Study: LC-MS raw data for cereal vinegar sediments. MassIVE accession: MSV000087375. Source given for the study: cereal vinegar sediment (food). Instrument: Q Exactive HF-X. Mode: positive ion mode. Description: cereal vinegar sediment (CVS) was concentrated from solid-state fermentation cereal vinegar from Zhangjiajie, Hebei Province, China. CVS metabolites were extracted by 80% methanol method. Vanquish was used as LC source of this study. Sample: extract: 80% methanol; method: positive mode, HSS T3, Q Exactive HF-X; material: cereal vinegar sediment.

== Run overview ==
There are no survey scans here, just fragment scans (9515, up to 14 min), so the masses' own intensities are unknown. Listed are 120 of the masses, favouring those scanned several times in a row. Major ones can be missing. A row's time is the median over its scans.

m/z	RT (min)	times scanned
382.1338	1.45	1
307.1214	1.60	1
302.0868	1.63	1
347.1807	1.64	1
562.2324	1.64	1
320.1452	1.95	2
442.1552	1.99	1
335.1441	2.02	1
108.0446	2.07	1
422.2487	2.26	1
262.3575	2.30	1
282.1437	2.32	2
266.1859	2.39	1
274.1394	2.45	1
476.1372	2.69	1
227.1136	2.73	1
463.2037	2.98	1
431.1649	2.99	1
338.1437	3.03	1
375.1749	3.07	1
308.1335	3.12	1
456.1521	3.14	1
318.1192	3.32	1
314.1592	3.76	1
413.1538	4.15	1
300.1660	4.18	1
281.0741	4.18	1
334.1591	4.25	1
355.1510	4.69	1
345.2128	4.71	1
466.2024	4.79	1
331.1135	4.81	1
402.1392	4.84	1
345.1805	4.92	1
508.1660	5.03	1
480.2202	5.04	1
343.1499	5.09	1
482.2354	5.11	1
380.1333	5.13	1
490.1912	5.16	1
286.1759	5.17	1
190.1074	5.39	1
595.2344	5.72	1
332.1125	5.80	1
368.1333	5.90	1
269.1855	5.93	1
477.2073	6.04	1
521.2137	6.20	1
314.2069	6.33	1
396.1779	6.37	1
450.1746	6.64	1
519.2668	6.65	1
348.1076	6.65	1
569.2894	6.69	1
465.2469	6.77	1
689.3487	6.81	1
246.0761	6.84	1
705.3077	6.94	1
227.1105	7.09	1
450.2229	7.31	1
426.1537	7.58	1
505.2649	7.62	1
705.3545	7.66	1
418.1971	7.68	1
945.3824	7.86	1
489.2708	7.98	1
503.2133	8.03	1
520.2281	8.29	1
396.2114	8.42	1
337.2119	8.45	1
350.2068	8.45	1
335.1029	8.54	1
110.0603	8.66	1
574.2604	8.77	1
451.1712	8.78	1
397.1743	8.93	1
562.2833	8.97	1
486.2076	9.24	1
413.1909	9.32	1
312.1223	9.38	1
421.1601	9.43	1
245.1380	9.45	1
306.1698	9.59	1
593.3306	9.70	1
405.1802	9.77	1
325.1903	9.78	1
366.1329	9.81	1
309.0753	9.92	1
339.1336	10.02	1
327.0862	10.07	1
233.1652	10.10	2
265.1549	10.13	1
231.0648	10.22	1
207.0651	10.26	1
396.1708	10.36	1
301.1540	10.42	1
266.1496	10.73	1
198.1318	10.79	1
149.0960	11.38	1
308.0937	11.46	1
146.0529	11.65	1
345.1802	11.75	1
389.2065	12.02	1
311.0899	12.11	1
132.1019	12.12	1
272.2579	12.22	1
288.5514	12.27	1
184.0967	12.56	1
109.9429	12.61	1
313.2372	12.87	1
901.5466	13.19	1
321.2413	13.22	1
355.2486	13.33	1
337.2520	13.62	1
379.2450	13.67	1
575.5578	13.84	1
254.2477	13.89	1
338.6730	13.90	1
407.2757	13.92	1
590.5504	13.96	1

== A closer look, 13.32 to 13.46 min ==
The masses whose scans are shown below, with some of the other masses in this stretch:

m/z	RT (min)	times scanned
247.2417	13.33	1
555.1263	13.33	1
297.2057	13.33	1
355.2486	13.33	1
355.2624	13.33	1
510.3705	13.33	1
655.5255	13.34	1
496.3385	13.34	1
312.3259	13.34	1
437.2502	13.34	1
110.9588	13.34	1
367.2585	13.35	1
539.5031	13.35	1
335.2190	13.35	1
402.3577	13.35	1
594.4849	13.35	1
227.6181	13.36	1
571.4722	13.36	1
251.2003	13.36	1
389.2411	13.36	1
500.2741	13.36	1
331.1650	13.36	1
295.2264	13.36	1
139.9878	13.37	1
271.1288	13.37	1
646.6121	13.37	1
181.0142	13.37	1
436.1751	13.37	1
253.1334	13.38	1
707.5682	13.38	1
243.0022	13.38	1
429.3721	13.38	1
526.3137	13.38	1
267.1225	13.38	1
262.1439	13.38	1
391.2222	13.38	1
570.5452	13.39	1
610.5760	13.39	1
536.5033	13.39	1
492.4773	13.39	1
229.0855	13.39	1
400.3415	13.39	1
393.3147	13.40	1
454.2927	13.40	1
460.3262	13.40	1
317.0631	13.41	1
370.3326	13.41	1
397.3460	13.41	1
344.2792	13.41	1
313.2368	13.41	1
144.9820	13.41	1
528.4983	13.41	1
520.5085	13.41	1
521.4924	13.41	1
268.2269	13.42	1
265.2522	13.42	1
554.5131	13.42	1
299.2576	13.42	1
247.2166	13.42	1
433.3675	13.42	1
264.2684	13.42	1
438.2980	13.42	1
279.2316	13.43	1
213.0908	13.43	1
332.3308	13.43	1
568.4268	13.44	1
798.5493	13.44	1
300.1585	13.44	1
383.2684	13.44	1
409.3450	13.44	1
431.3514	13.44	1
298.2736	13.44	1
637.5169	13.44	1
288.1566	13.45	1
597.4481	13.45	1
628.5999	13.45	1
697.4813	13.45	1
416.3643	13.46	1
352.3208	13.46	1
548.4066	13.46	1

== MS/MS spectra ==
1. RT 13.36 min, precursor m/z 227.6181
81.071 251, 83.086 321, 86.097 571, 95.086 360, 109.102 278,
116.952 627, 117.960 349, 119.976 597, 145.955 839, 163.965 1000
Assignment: Not annotated.

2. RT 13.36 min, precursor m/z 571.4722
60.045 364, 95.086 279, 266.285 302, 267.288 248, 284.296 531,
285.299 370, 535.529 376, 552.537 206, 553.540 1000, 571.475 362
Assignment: Low-mass fragments fit 95.086 C7H11+, 60.045 C2H6NO+.

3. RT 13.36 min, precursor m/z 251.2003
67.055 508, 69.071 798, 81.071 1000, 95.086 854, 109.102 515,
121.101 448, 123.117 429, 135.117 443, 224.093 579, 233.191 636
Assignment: Losses from the precursor: H2O to 233.191. Low-mass fragments fit 135.117 C10H15+, 123.117 C9H15+, 121.101 C9H13+, 109.102 C8H13+, 95.086 C7H11+, 81.071 C6H9+, 69.071 C5H9+, 67.055 C5H7+.

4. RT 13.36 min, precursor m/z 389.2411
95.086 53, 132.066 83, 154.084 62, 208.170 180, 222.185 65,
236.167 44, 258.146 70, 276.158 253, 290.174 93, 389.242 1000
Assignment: Low-mass fragments fit 132.066 C5H10NO3+, 95.086 C7H11+.

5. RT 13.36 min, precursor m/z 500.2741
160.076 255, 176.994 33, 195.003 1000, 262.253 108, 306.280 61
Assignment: C23H44NNaO7P+; most likely C23H44NO7P as [M+Na]+. No structure assigned. Likely class: Glycerophospholipids.
Fragment ions: 306.280 C20H36NO+; 195.003 C3H9NaO6P+; 160.076 C10H10NO+
Structure candidates for C23H44NO7P [M+Na]+, most likely first: GP-NAE 18:2, CCCCCC=CCC=CCCCCCCCC(=O)NCCOP(=O)(O)OCC(O)CO (24%); none of these (76%)

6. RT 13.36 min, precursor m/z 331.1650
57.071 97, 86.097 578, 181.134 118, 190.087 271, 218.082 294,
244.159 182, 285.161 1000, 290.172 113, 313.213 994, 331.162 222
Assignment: The ion is C18H23N2O4+. Likely class: Carboxylic acids and derivatives.
Fragment ions: 285.161 C17H21N2O2+; 244.159 C15H20N2O+•; 218.082 C12H12NO3+; 190.087 C11H12NO2+; 181.134 C10H17N2O+; 86.097 C5H12N+; 57.071 C4H9+

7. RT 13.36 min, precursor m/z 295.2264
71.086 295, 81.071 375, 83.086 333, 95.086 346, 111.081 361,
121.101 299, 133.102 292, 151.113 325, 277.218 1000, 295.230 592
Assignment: C18H30O3, [M+H]+: FA 18:3;O or an isomer (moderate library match). Only the carbons, unsaturation and extra oxygens of the chain are known. Belongs to fatty acid.
Fragment ions: 295.230 precursor; 277.218 C18H29O2+; 151.113 C10H15O+; 133.102 C10H13+; 121.101 C9H13+; 95.086 C7H11+; 83.086 C6H11+; 81.071 C6H9+; 71.086 C5H11+

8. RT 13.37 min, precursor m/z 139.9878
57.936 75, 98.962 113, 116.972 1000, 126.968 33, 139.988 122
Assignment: Reads as inorganic or metal-containing ion.

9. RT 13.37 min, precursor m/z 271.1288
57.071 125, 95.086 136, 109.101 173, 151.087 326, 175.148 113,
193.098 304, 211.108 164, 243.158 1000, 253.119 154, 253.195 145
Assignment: Ion formula probably C12H19N2O5+. This scan alone may not settle the call.
Fragment ions: 253.119 C12H17N2O4+; 211.108 C10H15N2O3+; 193.098 C10H13N2O2+; 151.087 C8H11N2O+; 109.101 C8H13+; 95.086 C7H11+; 57.071 C4H9+

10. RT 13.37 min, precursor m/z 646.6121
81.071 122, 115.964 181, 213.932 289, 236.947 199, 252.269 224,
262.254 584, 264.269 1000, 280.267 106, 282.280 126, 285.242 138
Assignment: [M+H]+ of Cer 42:3;O2, C42H79NO3 (rule-based lipid annotation).
Fragment ions: 282.280 C18H36NO+; 264.269 C18H34N+; 262.254 C18H32N+; 252.269 C17H34N+; 81.071 C6H9+

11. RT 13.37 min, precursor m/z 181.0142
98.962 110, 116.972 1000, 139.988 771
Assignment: Reads as inorganic or metal-containing ion.

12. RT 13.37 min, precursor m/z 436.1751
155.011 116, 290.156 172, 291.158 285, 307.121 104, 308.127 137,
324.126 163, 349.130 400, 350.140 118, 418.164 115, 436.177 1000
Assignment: Ion formula probably C25H26NO6+. This scan alone may not settle the call.

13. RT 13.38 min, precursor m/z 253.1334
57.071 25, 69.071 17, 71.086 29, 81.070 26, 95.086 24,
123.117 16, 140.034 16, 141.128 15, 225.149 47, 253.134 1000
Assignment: Low-mass fragments fit 141.128 C9H17O+, 123.117 C9H15+, 95.086 C7H11+, 81.070 C6H9+, 71.086 C5H11+, 69.071 C5H9+, 57.071 C4H9+.

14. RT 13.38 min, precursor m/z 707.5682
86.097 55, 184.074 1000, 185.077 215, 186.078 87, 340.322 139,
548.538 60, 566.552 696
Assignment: The ion is C38H80N2O7P+.
Fragment ions: 566.552 C36H72NO3+; 340.322 C21H42NO2+; 184.074 C5H15NO4P+; 86.097 C5H12N+

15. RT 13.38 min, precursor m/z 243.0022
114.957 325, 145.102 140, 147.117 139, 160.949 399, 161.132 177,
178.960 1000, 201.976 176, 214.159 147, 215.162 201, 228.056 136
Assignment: Reads as inorganic or metal-containing ion. This scan alone may not settle the call.

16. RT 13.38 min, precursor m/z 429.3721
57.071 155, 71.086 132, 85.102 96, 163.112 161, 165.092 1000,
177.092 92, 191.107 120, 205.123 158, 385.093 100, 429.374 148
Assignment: The ion is C29H49O2+. Likely class: Prenol lipids.
Fragment ions: 429.374 precursor; 205.123 C13H17O2+; 191.107 C12H15O2+; 177.092 C11H13O2+; 165.092 C10H13O2+; 163.112 C11H15O+; 85.102 C6H13+; 71.086 C5H11+; 57.071 C4H9+

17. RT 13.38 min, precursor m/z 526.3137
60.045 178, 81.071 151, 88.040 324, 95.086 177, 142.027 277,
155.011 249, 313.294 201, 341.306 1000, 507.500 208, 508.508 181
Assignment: Probably LPS 18:0, C24H48NO9P, as [M+H]+.
Fragment ions: 341.306 C21H41O3+; 155.011 C3H8O5P+; 142.027 C2H9NO4P+; 95.086 C7H11+; 88.040 C3H6NO2+; 81.071 C6H9+; 60.045 C2H6NO+

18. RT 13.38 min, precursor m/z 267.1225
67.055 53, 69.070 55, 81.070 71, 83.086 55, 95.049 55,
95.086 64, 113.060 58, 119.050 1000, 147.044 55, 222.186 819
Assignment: C14H19O5+; most likely C14H18O5 as [M+H]+. No structure assigned. Likely class: Benzene and substituted derivatives.
Fragment ions: 147.044 C9H7O2+; 119.050 C8H7O+; 113.060 C6H9O2+; 95.086 C7H11+; 95.049 C6H7O+; 83.086 C6H11+; 81.070 C6H9+; 69.070 C5H9+; 67.055 C5H7+

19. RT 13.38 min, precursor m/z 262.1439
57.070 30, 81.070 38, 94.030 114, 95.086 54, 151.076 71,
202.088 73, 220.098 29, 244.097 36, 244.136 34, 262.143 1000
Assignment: The ion is C15H20NO3+.
Fragment ions: 262.143 precursor; 220.098 C12H14NO3+; 202.088 C12H12NO2+; 151.076 C9H11O2+; 95.086 C7H11+; 94.030 C5H4NO+; 81.070 C6H9+; 57.070 C4H9+

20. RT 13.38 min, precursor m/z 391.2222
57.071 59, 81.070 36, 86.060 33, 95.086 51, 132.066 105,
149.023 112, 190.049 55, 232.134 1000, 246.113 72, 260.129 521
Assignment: Candidate ion formulas, none certain: C21H31N2O5+, score 0.61. If right, neutral C21H30N2O5, [M+H]+. Assuming C21H31N2O5+: assigned ions: 260.129 C15H18NO3+, 246.113 C14H16NO3+, 232.134 C14H18NO2+, 149.023 C8H5O3+, 132.066 C5H10NO3+, 95.086 C7H11+, 57.071 C4H9+.

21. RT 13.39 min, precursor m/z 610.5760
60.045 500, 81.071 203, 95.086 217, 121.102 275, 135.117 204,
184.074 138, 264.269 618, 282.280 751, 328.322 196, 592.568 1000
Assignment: [M+H]+ of Cer 38:1;O3, C38H75NO4.
Fragment ions: 592.568 C38H74NO3+; 328.322 C20H42NO2+; 282.280 C18H36NO+; 264.269 C18H34N+; 135.117 C10H15+; 121.102 C9H13+; 95.086 C7H11+; 81.071 C6H9+; 60.045 C2H6NO+

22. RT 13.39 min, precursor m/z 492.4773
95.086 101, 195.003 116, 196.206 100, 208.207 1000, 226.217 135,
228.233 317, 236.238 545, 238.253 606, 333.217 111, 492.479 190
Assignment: The ion is C32H62NO2+. Likely class: Sphingolipids.
Fragment ions: 492.479 precursor; 238.253 C16H32N+; 236.238 C16H30N+; 228.233 C14H30NO+; 226.217 C14H28NO+; 208.207 C14H26N+; 196.206 C13H26N+; 95.086 C7H11+

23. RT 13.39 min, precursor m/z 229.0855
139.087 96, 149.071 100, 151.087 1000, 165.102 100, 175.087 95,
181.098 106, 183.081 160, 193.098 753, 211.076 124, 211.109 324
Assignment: Ion formula probably C14H13O3+.

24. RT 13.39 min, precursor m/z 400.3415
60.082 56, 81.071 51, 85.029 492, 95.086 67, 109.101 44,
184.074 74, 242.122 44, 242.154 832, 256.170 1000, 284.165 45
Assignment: [M+H]+ of CAR 16:0, C23H45NO4 (rule-based lipid annotation). Branching and the place of the chain on the backbone are not determined.
Fragment ions: 109.101 C8H13+; 95.086 C7H11+; 85.029 C4H5O2+; 81.071 C6H9+; 60.082 C3H10N+

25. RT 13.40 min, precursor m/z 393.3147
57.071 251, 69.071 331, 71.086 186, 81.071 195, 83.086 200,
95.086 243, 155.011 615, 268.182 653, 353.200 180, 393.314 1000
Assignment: Low-mass fragments fit 95.086 C7H11+, 83.086 C6H11+, 81.071 C6H9+, 71.086 C5H11+, 69.071 C5H9+.

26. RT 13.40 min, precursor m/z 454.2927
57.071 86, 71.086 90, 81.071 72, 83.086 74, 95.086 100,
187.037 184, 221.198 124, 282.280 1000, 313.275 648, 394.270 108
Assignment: Level 3: LPE 16:0 | C21H44NO7P | [M+H]+.
Fragment ions: 313.275 C19H37O3+; 282.280 C18H36NO+; 187.037 C4H12O6P+; 95.086 C7H11+; 83.086 C6H11+; 81.071 C6H9+; 71.086 C5H11+; 57.071 C4H9+

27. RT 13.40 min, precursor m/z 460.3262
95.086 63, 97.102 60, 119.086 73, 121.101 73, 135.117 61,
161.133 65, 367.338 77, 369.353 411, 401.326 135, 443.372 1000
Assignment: Low-mass fragments fit 161.133 C12H17+, 135.117 C10H15+, 121.101 C9H13+, 119.086 C9H11+, 97.102 C7H13+, 95.086 C7H11+.

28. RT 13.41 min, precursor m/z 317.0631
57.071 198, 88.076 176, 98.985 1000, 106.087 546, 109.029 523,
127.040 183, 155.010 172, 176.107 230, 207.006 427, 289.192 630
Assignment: C9H18O10P+; most likely C9H17O10P as [M+H]+. No structure assigned.
Fragment ions: 207.006 C6H8O6P+; 155.010 C3H8O5P+; 127.040 C6H7O3+; 109.029 C6H5O2+; 98.985 H4O4P+; 57.071 C4H9+

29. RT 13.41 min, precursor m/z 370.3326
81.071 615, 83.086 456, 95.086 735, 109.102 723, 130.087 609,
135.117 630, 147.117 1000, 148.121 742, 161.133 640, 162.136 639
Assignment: The ion is C22H44NO3+.
Fragment ions: 161.133 C12H17+; 147.117 C11H15+; 135.117 C10H15+; 130.087 C6H12NO2+; 109.102 C8H13+; 95.086 C7H11+; 83.086 C6H11+; 81.071 C6H9+

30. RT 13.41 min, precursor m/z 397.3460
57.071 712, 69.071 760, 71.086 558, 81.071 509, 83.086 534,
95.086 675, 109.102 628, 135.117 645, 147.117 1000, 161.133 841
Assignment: The ion is C28H45O+.
Fragment ions: 161.133 C12H17+; 147.117 C11H15+; 135.117 C10H15+; 109.102 C8H13+; 95.086 C7H11+; 83.086 C6H11+; 81.071 C6H9+; 71.086 C5H11+; 69.071 C5H9+; 57.071 C4H9+

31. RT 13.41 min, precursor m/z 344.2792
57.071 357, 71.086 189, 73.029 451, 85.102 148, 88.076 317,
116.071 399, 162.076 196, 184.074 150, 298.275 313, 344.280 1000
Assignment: Level 4: C19H38NO4+.
Fragment ions: 344.280 precursor; 298.275 C18H36NO2+; 162.076 C6H12NO4+; 116.071 C5H10NO2+; 88.076 C4H10NO+; 85.102 C6H13+; 73.029 C3H5O2+; 71.086 C5H11+; 57.071 C4H9+

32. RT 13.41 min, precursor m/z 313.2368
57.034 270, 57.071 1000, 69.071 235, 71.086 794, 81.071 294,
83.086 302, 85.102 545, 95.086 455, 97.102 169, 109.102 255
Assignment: The ion is C18H33O4+.
Fragment ions: 109.102 C8H13+; 97.102 C7H13+; 95.086 C7H11+; 85.102 C6H13+; 83.086 C6H11+; 81.071 C6H9+; 71.086 C5H11+; 69.071 C5H9+; 57.071 C4H9+; 57.034 C3H5O+

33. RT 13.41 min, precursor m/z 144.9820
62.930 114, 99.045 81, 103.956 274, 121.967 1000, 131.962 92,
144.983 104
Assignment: Reads as inorganic or metal-containing ion.

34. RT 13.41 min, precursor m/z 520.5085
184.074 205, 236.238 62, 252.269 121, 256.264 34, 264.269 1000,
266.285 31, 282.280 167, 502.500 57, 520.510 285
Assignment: The ion is C34H66NO2+. Likely class: Sphingolipids.
Fragment ions: 520.510 precursor; 502.500 C34H64NO+; 282.280 C18H36NO+; 264.269 C18H34N+; 252.269 C17H34N+; 236.238 C16H30N+

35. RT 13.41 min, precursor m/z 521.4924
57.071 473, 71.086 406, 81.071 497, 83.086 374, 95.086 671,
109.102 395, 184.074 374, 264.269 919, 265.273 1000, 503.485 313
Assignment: Losses from the precursor: H2O to 503.485. Low-mass fragments fit 109.102 C8H13+, 95.086 C7H11+, 83.086 C6H11+, 81.071 C6H9+, 71.086 C5H11+, 57.071 C4H9+.

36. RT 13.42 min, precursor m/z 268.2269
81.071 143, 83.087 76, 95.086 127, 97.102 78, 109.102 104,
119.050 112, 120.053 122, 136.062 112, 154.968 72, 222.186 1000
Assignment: Ion formula probably C16H30NO2+.
Fragment ions: 222.186 C14H24NO+; 119.050 C8H7O+; 109.102 C8H13+; 97.102 C7H13+; 95.086 C7H11+; 83.087 C6H11+; 81.071 C6H9+

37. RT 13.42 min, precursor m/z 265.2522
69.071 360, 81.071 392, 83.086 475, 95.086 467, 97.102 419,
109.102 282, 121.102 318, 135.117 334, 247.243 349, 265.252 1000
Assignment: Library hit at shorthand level: FA 18:1 | C18H34O2 | [M+H-H2O]+. Belongs to fatty acid.
Fragment ions: 265.252 precursor; 247.243 C18H31+; 135.117 C10H15+; 121.102 C9H13+; 109.102 C8H13+; 97.102 C7H13+; 95.086 C7H11+; 83.086 C6H11+; 81.071 C6H9+; 69.071 C5H9+

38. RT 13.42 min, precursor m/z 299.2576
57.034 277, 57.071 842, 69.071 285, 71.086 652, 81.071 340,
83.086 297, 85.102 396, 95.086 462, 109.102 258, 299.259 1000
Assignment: The ion is C18H35O3+. Likely class: Glycerolipids.
Fragment ions: 299.259 precursor; 109.102 C8H13+; 95.086 C7H11+; 85.102 C6H13+; 83.086 C6H11+; 81.071 C6H9+; 71.086 C5H11+; 69.071 C5H9+; 57.071 C4H9+; 57.034 C3H5O+

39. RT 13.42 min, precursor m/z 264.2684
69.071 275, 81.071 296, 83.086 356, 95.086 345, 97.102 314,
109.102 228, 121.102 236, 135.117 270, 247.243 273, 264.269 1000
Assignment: The ion is C18H34N+. May be an in-source fragment.
Fragment ions: 264.269 precursor; 247.243 C18H31+; 135.117 C10H15+; 121.102 C9H13+; 109.102 C8H13+; 97.102 C7H13+; 95.086 C7H11+; 83.086 C6H11+; 81.071 C6H9+; 69.071 C5H9+

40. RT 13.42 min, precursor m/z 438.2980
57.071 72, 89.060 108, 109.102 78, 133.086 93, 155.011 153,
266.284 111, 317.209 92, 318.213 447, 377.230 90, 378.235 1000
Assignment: Elutes with scan 24, and together they fit one molecule, C23H45NO4, as [M+H]+ there and [M+K]+ here. The ion is then C23H45KNO4+.

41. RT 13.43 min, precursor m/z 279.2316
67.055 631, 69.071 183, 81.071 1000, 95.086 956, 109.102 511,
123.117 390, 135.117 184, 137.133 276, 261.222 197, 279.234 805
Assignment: The ion is C18H31O2+. Likely class: Fatty Acyls.
Fragment ions: 279.234 precursor; 261.222 C18H29O+; 137.133 C10H17+; 135.117 C10H15+; 123.117 C9H15+; 109.102 C8H13+; 95.086 C7H11+; 81.071 C6H9+; 69.071 C5H9+; 67.055 C5H7+

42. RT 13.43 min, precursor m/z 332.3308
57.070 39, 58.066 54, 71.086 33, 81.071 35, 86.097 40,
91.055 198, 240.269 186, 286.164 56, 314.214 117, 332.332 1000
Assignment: [M]+ of C23H42N; probably Benzyl-dimethyl-tetradecylammonium, CCCCCCCCCCCCCC[N+](C)(C)Cc1ccccc1 or a near isomer.
Fragment ions: 332.332 precursor; 240.269 C16H34N+; 91.055 C7H7+; 86.097 C5H12N+; 81.071 C6H9+; 71.086 C5H11+; 58.066 C3H8N+; 57.070 C4H9+
Structure candidates for C23H42N [M]+, most likely first: Benzyl-dimethyl-tetradecylammonium, CCCCCCCCCCCCCC[N+](C)(C)Cc1ccccc1 (10%); none of these (90%)

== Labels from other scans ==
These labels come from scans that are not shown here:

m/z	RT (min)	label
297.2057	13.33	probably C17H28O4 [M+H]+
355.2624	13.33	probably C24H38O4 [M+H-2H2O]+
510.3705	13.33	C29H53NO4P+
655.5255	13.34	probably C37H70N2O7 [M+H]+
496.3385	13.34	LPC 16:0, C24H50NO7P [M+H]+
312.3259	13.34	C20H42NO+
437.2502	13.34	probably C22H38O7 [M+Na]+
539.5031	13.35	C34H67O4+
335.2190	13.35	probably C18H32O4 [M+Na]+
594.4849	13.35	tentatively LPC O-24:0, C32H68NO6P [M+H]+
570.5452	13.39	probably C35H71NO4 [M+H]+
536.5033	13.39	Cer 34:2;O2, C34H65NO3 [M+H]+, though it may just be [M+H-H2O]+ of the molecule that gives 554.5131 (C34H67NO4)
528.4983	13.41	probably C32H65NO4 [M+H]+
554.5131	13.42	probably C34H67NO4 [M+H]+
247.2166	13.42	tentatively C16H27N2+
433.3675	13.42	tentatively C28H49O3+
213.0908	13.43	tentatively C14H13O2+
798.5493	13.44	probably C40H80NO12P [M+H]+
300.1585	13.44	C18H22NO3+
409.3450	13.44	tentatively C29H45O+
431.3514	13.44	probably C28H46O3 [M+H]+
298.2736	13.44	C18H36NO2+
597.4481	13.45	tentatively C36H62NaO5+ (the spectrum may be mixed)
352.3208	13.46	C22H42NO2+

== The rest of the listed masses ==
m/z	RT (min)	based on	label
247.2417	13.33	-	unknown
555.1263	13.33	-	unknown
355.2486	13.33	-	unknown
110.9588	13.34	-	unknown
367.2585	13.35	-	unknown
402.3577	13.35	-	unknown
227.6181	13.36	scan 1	unknown
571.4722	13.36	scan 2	unknown
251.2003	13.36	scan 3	unknown
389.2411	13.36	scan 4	unknown
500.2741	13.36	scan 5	probably C23H44NO7P [M+Na]+
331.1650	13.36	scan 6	C18H23N2O4+
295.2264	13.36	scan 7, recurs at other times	tentatively FA 18:3;O or an isomer, C18H30O3 [M+H]+ (perhaps background, or a peak's tail)
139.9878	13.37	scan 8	probably an inorganic or metal-containing ion
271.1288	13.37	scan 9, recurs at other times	tentatively C12H19N2O5+ (perhaps background, or a peak's tail)
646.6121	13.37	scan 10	Cer 42:3;O2, C42H79NO3 [M+H]+
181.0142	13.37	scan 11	probably an inorganic or metal-containing ion
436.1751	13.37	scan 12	tentatively C25H26NO6+
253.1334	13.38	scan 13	unknown
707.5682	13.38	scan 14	C38H80N2O7P+
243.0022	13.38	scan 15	probably an inorganic or metal-containing ion
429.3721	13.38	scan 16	C29H49O2+
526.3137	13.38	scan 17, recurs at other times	likely LPS 18:0, C24H48NO9P [M+H]+ (perhaps background, or a peak's tail)
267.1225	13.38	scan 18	probably C14H18O5 [M+H]+
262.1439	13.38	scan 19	C15H20NO3+
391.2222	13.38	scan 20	unknown
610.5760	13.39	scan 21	Cer 38:1;O3, C38H75NO4 [M+H]+
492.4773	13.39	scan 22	C32H62NO2+
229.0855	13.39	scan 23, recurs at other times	tentatively C14H13O3+ (perhaps background, or a peak's tail)
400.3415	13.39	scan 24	CAR 16:0, C23H45NO4 [M+H]+
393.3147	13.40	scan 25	unknown
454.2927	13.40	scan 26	LPE 16:0, C21H44NO7P [M+H]+
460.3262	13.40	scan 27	unknown
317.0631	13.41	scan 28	probably C9H17O10P [M+H]+
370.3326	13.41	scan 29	C22H44NO3+
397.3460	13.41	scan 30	C28H45O+
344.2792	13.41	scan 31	C19H38NO4+
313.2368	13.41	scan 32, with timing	probably [M+H]+ of the molecule that gives 335.2190 (C18H32O4)
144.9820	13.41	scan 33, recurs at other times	probably an inorganic or metal-containing ion (perhaps background, or a peak's tail)
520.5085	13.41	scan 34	C34H66NO2+
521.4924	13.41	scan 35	unknown
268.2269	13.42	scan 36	tentatively C16H30NO2+
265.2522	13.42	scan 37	putatively FA 18:1, C18H34O2 [M+H-H2O]+
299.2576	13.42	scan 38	C18H35O3+
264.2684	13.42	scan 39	C18H34N+
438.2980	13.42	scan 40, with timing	probably [M+K]+ of the molecule that gives 400.3415 (CAR 16:0)
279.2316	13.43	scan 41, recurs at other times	C18H31O2+ (perhaps background, or a peak's tail)
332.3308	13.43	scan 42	likely Benzyl-dimethyl-tetradecylammonium or an isomer, C23H42N [M]+, usually a lab contaminant
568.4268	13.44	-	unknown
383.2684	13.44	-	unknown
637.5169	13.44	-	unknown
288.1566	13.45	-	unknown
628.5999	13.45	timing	probably [M+H-H2O]+ of the molecule that gives 646.6121 (Cer 42:3;O2)
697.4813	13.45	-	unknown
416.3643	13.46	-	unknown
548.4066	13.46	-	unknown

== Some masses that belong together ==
- At 13.35 min, 2 masses probably come from one molecule, C18H32O4: 335.2190 [M+Na]+ and 313.2368 [M+H]+.
- At 13.37 min, 2 masses probably come from one molecule, Cer 42:3;O2 (C42H79NO3): 646.6121 [M+H]+ and 628.5999 [M+H-H2O]+.
- At 13.39 min, 2 masses probably come from one molecule, CAR 16:0 (C23H45NO4): 400.3415 [M+H]+ and 438.2980 [M+K]+.